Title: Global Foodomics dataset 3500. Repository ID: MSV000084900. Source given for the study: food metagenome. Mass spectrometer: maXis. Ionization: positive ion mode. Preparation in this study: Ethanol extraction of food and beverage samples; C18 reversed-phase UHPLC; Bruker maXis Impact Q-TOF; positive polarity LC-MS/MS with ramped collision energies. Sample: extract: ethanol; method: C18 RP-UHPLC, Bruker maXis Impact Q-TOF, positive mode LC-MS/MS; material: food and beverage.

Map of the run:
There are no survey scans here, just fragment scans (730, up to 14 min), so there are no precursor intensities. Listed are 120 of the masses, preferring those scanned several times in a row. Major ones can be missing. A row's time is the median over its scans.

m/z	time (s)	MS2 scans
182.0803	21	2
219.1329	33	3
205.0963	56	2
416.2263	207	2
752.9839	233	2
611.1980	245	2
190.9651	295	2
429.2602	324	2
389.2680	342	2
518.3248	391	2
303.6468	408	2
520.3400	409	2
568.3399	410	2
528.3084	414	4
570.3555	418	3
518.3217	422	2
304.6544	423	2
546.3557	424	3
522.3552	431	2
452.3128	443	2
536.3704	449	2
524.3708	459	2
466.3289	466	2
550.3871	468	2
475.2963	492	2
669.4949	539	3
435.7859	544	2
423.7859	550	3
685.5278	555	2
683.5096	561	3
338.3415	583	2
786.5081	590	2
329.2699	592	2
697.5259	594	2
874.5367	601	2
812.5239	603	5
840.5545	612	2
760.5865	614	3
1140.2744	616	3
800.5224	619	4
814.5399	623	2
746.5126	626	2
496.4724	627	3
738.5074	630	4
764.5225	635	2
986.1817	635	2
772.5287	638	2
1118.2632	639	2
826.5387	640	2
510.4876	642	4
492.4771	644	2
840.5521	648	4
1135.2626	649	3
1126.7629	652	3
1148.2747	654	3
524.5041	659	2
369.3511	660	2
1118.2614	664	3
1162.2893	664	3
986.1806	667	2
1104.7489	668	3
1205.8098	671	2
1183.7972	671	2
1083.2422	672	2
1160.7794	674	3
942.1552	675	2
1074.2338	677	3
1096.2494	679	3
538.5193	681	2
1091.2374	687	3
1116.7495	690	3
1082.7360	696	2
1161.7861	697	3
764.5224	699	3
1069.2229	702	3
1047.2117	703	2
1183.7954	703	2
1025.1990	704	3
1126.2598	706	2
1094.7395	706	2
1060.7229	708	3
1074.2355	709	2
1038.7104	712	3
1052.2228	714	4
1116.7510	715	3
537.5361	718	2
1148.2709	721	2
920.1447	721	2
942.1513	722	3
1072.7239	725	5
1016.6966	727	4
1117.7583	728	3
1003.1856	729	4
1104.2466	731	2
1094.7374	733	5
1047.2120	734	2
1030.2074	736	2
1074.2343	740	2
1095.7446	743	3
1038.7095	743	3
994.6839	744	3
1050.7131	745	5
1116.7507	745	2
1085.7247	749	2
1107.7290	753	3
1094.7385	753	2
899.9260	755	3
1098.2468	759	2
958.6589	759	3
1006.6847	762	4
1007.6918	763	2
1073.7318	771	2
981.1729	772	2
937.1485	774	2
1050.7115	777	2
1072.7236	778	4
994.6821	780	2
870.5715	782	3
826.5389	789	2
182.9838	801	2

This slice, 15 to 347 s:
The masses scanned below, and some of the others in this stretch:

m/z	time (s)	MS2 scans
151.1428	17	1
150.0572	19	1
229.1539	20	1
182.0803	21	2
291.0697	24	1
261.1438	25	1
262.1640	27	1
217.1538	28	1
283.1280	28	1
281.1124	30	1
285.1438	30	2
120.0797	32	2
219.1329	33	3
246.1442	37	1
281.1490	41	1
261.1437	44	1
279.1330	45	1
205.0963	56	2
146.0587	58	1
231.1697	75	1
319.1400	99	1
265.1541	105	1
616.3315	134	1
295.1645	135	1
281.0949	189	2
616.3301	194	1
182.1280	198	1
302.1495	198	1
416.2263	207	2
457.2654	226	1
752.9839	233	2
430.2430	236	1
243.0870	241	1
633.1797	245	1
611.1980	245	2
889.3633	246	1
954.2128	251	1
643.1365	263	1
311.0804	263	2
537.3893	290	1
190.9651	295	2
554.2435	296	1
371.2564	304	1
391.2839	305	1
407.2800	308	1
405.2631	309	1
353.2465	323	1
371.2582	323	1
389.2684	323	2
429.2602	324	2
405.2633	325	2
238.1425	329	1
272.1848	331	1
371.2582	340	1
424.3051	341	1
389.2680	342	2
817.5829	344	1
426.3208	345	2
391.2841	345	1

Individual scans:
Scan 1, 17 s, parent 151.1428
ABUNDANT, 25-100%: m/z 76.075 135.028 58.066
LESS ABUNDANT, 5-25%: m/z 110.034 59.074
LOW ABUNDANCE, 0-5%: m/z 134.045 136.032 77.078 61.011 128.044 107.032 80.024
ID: The ion at 76.075 would be the monomer if this is a proton-bound dimer. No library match. No formula scored well. Fragments with one fitting formula: 76.075 C3H10NO+.

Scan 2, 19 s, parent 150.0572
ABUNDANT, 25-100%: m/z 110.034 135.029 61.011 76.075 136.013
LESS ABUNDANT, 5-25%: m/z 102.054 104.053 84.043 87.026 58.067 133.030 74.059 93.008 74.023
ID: Assigned product ions: 104.053 C4H10NS+, 102.054 C4H8NO2+, 76.075 C3H10NO+. Ion formula C5H12NO2S+; adduct and structure open.

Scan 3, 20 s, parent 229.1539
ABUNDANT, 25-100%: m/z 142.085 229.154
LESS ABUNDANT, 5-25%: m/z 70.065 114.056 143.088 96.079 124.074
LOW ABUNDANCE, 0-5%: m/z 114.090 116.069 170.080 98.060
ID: Fragments: 142.085 C7H12NO2+, 70.065 C4H8N+. [M]+ of C11H21N2O3; best candidate, uncertain: Tmap, CC(C(=O)N1CCCC1C(=O)[O-])[N+](C)(C)C. Estimated probability 0.69.
Structure candidates, most likely first:
Tmap, CC(C(=O)N1CCCC1C(=O)[O-])[N+](C)(C)C as [M]+, p=0.69
C[N+](C)(C)CCC(=O)N1CCCC1C(=O)O as [M]+ (in silico), p=0.03
other, p=0.28

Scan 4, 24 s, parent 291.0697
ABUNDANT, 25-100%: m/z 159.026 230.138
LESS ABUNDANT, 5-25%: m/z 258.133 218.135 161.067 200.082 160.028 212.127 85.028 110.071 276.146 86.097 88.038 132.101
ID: Fragments: 110.071 C5H8N3+, 88.038 C3H6NO2+, 85.028 C4H5O2+. [M+Na]+ of C10H12N4O5, probably Inosine, O=c1nc[nH]c2c1ncn2C1OC(CO)C(O)C1O. Estimated probability 0.74. Likely class: Purine nucleosides.
Structure candidates for C10H12N4O5 [M+Na]+, most likely first:
Inosine, O=c1nc[nH]c2c1ncn2C1OC(CO)C(O)C1O, p=0.74
other, p=0.26

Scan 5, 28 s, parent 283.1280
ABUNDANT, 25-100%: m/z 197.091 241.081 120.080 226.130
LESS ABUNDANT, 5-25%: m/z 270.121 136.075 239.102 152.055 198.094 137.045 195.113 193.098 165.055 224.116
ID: C13H19N2O5+; most likely C13H18N2O5 as [M+H]+. No structure assigned. Estimated probability 0.71. Likely class: Carboxylic acids and derivatives.

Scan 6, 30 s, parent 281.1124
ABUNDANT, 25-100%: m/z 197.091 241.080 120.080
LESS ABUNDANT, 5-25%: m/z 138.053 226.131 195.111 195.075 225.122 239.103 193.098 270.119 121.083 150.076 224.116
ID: Fragments: 241.080 C10H13N2O5+, 225.122 C11H17N2O3+, 197.091 C9H13N2O3+, 195.111 C10H15N2O2+, 195.075 C9H11N2O3+, 120.080 C8H10N+. C13H17N2O5+; most likely C13H16N2O5 as [M+H]+. No structure assigned. Estimated probability 0.79. Likely class: Carboxylic acids and derivatives.
Structure candidates for C13H16N2O5 [M+H]+, most likely first:
H-phe-asp-oh, NC(Cc1ccccc1)C(=O)NC(CC(=O)O)C(=O)O, p=0.44
Asp-Phe, NC(CC(=O)O)C(=O)NC(Cc1ccccc1)C(=O)O, p=0.04
other, p=0.52

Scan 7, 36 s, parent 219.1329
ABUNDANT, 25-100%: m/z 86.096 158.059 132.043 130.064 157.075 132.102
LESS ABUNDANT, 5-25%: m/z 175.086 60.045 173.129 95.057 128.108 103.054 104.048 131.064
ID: Fragments: 132.102 C6H14NO2+, 130.064 C9H8N+, 103.054 C8H7+, 86.096 C5H12N+, 60.045 C2H6NO+. Tentatively Serylleucine, CC(C)CC(NC(=O)C(N)CO)C(=O)O or a related isomer (C9H18N2O4, [M+H]+).

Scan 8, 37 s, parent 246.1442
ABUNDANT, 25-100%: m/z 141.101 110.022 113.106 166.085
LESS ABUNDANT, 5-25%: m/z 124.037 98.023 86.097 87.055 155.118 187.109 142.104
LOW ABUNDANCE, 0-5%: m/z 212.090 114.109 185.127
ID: Fragments: 166.085 C9H12NO2+, 141.101 C7H13N2O+, 113.106 C6H13N2+, 110.022 C5H4NO2+, 98.023 C4H4NO2+, 86.097 C5H12N+. Tentatively Asn-Leu, CC(C)CC(NC(=O)C(N)CC(N)=O)C(=O)O or a related isomer (C10H19N3O4, [M+H]+). Estimated probability 0.65. Likely class: Carboxylic acids and derivatives.

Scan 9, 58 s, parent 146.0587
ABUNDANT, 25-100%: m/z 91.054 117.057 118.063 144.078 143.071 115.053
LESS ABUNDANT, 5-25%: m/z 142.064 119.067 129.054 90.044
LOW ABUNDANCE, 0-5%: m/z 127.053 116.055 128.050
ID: Ion formula C9H8NO+; adduct and structure open.

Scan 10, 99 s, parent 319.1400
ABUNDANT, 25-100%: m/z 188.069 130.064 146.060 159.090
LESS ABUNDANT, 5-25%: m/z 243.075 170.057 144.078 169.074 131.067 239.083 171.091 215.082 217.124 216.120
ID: Assigned ions: 188.069 C11H10NO2+, 130.064 C9H8N+. [M+H]+ of C15H18N4O4; probably Asn-Trp, NC(=O)CC(N)C(=O)NC(Cc1c[nH]c2ccccc12)C(=O)O or a near isomer. Estimated probability 0.72. Likely class: Carboxylic acids and derivatives.

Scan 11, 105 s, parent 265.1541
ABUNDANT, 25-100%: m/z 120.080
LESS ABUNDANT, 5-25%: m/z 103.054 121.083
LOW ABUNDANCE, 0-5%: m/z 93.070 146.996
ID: Assigned ions: 120.080 C8H10N+, 103.054 C8H7+. Tentatively Phenylalanylvaline, CC(C)C(NC(=O)C(N)Cc1ccccc1)C(=O)O or a related isomer (C14H20N2O3, [M+H]+). Estimated probability 0.53. Likely class: Carboxylic acids and derivatives.

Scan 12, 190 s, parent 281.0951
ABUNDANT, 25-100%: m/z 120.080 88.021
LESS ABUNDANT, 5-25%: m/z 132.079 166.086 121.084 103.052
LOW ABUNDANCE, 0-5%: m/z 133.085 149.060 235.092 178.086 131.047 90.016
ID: Assigned product ions: 120.080 C8H10N+, 88.021 C3H6NS+. [M+H]+ of C13H16N2O3S; probably 3-phenyl-2-(1,3-thiazolidine-4-carbonylamino)propanoic acid, O=C(O)C(Cc1ccccc1)NC(=O)C1CSCN1 or a near isomer. Estimated probability 0.72. Likely class: Carboxylic acids and derivatives.

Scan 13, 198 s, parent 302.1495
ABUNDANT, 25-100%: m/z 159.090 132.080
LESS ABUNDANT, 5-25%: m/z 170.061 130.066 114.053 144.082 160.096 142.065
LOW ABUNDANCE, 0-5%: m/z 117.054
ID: Assigned product ions: 159.090 C10H11N2+, 132.080 C9H10N+. [M+H]+ of C16H19N3O3; probably trp-pro, NC(Cc1c[nH]c2ccccc12)C(=O)N1CCCC1C(=O)O or a near isomer. Estimated probability 0.85. Likely class: Carboxylic acids and derivatives.

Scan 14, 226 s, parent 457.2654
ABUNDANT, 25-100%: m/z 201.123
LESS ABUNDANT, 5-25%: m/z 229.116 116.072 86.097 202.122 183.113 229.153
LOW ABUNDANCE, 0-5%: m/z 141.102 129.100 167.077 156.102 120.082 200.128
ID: Best ion formula, uncertain: C21H37N4O7+. This scan alone may not settle the call. Estimated probability 0.77.

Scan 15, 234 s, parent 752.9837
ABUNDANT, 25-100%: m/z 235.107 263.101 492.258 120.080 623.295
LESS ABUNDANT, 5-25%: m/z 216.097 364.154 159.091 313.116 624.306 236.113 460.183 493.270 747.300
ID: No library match. No formula scored well. Fragments with one fitting formula: 159.091 C10H11N2+, 120.080 C8H10N+.

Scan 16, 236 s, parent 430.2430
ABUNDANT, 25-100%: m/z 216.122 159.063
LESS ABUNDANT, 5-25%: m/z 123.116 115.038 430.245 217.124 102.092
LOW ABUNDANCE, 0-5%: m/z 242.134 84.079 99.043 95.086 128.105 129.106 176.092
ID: Fragments: 216.122 C10H18NO4+, 159.063 C7H11O4+, 123.116 C9H15+. [M+H]+ of C21H35NO8, probably COC(=O)CCC(=O)OCCN1C(C)(C)CC(OC(=O)CCC(=O)OC)CC1(C)C. Estimated probability 0.78. Likely class: Carboxylic acids and derivatives.
Structure candidates for C21H35NO8 [M+H]+, most likely first:
COC(=O)CCC(=O)OCCN1C(C)(C)CC(OC(=O)CCC(=O)OC)CC1(C)C, p=0.78
other, p=0.22

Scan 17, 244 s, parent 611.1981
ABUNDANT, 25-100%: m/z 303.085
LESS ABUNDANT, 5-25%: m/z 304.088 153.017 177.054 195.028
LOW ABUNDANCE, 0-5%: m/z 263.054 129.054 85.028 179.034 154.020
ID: Peaks explained: 303.085 C16H15O6+, 263.054 C13H11O6+, 195.028 C9H7O5+, 177.054 C10H9O3+, 153.017 C7H5O4+, 129.054 C6H9O3+. Tentatively Hesperidin, COc1ccc(C2CC(=O)c3c(O)cc(OC4OC(COC5OC(C)C(O)C(O)C5O)C(O)C(O)C4O)cc3O2)cc1O or a related isomer (C28H34O15, [M+H]+). Estimated probability 0.52. Likely class: Flavonoids.

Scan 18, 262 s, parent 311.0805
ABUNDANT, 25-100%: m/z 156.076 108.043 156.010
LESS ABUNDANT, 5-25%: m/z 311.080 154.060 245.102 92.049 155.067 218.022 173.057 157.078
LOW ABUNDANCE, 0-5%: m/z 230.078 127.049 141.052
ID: Fragments: 156.076 C6H10N3O2+, 156.010 C6H6NO2S+, 154.060 C6H8N3O2+, 108.043 C6H6NO+. [M+H]+ of C12H14N4O4S, probably Sulfadimethoxine, COc1cc(NS(=O)(=O)c2ccc(N)cc2)nc(OC)n1. Estimated probability 0.79. Likely class: Benzene and substituted derivatives.
Structure candidates for C12H14N4O4S [M+H]+, most likely first:
Sulfadimethoxine, COc1cc(NS(=O)(=O)c2ccc(N)cc2)nc(OC)n1, p=0.79
sulphamoprine, COc1cc(OC)nc(NS(=O)(=O)c2ccc(N)cc2)n1, p=0.09
Sulfadoxine, COc1ncnc(NS(=O)(=O)c2ccc(N)cc2)c1OC, p=0.05
other, p=0.07

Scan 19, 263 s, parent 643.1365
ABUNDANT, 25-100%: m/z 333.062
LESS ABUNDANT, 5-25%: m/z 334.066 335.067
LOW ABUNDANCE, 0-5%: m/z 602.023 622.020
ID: Appears at about the same time as scan 18, and the two masses fit one molecule, C12H14N4O4S, as [M+H]+ there and [2M+Na]+ here. So this ion is probably C24H28N8NaO8S2+.

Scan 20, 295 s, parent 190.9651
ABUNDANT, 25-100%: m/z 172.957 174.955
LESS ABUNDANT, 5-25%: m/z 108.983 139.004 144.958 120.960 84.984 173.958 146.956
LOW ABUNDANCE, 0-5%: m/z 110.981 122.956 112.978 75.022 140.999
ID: Peaks explained: 120.960 C4H3Cl2+, 84.984 C4H2Cl+. C7H5Cl2O2+; most likely C7H4Cl2O2 as [M+H]+. No structure assigned.

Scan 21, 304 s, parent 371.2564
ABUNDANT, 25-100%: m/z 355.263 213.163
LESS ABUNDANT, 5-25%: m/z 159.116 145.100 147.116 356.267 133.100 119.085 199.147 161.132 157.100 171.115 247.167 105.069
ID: Assigned product ions: 213.163 C16H21+, 159.116 C12H15+, 147.116 C11H15+, 145.100 C11H13+, 133.100 C10H13+, 119.085 C9H11+. Ion formula C24H35O3+; adduct and structure open. Estimated probability 1.00. Likely class: Steroids and steroid derivatives.

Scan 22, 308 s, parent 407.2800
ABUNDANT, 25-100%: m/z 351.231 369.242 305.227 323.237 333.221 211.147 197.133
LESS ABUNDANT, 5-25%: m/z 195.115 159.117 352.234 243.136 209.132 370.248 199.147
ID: Assigned ions: 211.147 C16H19+, 195.115 C15H15+, 159.117 C12H15+. Ion formula C24H39O5+; adduct and structure open.

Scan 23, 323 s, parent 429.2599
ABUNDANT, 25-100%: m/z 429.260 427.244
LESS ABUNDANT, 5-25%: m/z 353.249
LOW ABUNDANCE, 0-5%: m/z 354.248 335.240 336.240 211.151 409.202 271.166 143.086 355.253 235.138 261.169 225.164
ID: Ion formula C24H38NaO5+; adduct and structure open. Another ion of the same compound would help confirm this.

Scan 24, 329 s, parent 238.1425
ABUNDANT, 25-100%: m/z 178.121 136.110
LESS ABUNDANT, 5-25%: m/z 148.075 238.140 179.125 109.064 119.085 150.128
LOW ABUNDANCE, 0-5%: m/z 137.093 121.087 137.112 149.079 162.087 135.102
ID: Fragment formulas: 178.121 C11H16NO+, 150.128 C10H16N+, 148.075 C9H10NO+, 136.110 C9H14N+, 119.085 C9H11+, 109.064 C7H9O+. C13H20NO3+; most likely C13H19NO3 as [M+H]+. No structure assigned. Estimated probability 0.85.

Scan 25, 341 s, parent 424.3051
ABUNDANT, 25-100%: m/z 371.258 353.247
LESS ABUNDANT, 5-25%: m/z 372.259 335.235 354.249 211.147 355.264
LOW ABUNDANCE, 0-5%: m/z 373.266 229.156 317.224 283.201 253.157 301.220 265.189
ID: Best ion formula, uncertain: C24H42NO5+. This scan alone may not settle the call.

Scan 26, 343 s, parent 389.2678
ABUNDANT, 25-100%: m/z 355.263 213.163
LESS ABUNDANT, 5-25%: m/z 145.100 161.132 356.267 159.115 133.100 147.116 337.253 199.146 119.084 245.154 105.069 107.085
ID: Fragment formulas: 213.163 C16H21+, 161.132 C12H17+, 159.115 C12H15+, 145.100 C11H13+. Ion formula C24H37O4+; adduct and structure open.

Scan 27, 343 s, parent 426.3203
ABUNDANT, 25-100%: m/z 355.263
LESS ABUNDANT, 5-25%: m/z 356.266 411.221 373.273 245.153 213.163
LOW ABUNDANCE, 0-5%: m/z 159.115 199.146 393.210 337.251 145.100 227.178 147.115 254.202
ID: Ion formula C24H44NO5+; adduct and structure open. This scan alone may not settle the call.

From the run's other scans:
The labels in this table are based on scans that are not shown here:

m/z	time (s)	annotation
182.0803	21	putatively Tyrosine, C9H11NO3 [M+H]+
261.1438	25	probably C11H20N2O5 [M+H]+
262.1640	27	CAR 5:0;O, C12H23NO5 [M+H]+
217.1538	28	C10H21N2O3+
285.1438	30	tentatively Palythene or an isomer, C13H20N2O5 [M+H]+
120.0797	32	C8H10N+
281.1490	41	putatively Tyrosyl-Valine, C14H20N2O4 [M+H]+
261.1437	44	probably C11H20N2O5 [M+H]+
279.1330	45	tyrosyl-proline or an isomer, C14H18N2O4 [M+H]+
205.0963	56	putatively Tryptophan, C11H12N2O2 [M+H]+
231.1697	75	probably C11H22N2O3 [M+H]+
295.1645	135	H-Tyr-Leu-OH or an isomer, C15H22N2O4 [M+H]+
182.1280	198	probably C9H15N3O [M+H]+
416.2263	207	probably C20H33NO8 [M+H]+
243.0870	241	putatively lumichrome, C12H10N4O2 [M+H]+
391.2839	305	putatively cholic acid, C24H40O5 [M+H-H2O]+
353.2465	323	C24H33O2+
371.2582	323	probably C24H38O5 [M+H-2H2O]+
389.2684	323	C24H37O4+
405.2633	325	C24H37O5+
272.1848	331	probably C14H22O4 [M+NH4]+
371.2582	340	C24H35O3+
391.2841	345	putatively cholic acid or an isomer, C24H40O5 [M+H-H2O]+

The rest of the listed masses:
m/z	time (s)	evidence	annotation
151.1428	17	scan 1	unknown
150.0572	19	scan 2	probably C5H12NO2S+
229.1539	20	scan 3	tentatively Tmap, C11H21N2O3 [M]+
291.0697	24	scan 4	likely Inosine, C10H12N4O5 [M+Na]+
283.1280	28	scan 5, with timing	probably C13H18N2O5 [M+H]+, though it may just be [M+Na]+ of the molecule that gives 261.1438 (C11H20N2O5)
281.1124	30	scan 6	probably C13H16N2O5 [M+H]+
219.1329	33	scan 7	tentatively Serylleucine or an isomer, C9H18N2O4 [M+H]+
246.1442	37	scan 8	tentatively Asn-Leu or an isomer, C10H19N3O4 [M+H]+
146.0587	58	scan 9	probably C9H8NO+
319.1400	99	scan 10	likely Asn-Trp or an isomer, C15H18N4O4 [M+H]+
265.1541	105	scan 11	tentatively Phenylalanylvaline or an isomer, C14H20N2O3 [M+H]+
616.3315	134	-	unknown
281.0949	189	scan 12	likely 3-phenyl-2-(1,3-thiazolidine-4-carbonylamino)propanoic acid or an isomer, C13H16N2O3S [M+H]+
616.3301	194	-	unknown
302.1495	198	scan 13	likely trp-pro or an isomer, C16H19N3O3 [M+H]+
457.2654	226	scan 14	tentatively C21H37N4O7+
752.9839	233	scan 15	unknown
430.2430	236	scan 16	likely COC(=O)CCC(=O)OCCN1C(C)(C)CC(OC(=O)CCC(=O)OC)CC1(C)C, C21H35NO8 [M+H]+, usually a lab contaminant
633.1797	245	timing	probably [M+Na]+ of the molecule that gives 611.1980 (tentatively Hesperidin or an isomer)
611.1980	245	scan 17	tentatively Hesperidin or an isomer, C28H34O15 [M+H]+
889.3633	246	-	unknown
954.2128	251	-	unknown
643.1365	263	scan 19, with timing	probably [2M+Na]+ of the molecule that gives 311.0804 (likely Sulfadimethoxine), often an added standard
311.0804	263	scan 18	likely Sulfadimethoxine, C12H14N4O4S [M+H]+, often an added standard
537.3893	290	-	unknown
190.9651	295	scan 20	probably C7H4Cl2O2 [M+H]+
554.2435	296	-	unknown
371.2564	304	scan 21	C24H35O3+
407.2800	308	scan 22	probably C24H39O5+
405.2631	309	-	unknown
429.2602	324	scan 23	probably C24H38NaO5+
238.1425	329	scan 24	probably C13H19NO3 [M+H]+
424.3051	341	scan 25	tentatively C24H42NO5+
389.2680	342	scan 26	probably C24H37O4+
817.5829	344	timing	probably [2M+H]+ of the molecule that gives 391.2841 (putatively cholic acid or an isomer)
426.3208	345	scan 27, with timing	probably [M+NH4]+ of the molecule that gives 391.2841 (putatively cholic acid or an isomer)

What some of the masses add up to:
- At 245 s, 2 masses probably come from one molecule, tentatively Hesperidin or an isomer (C28H34O15): 611.1980 [M+H]+ and 633.1797 [M+Na]+.
- At 263 s, 2 masses probably come from one molecule, likely Sulfadimethoxine (C12H14N4O4S), often an added standard: 311.0804 [M+H]+ and 643.1365 [2M+Na]+.
- At 345 s, 3 masses probably come from one molecule, putatively cholic acid or an isomer (C24H40O5): 391.2841 [M+H-H2O]+, 426.3208 [M+NH4]+ and 817.5829 [2M+H]+.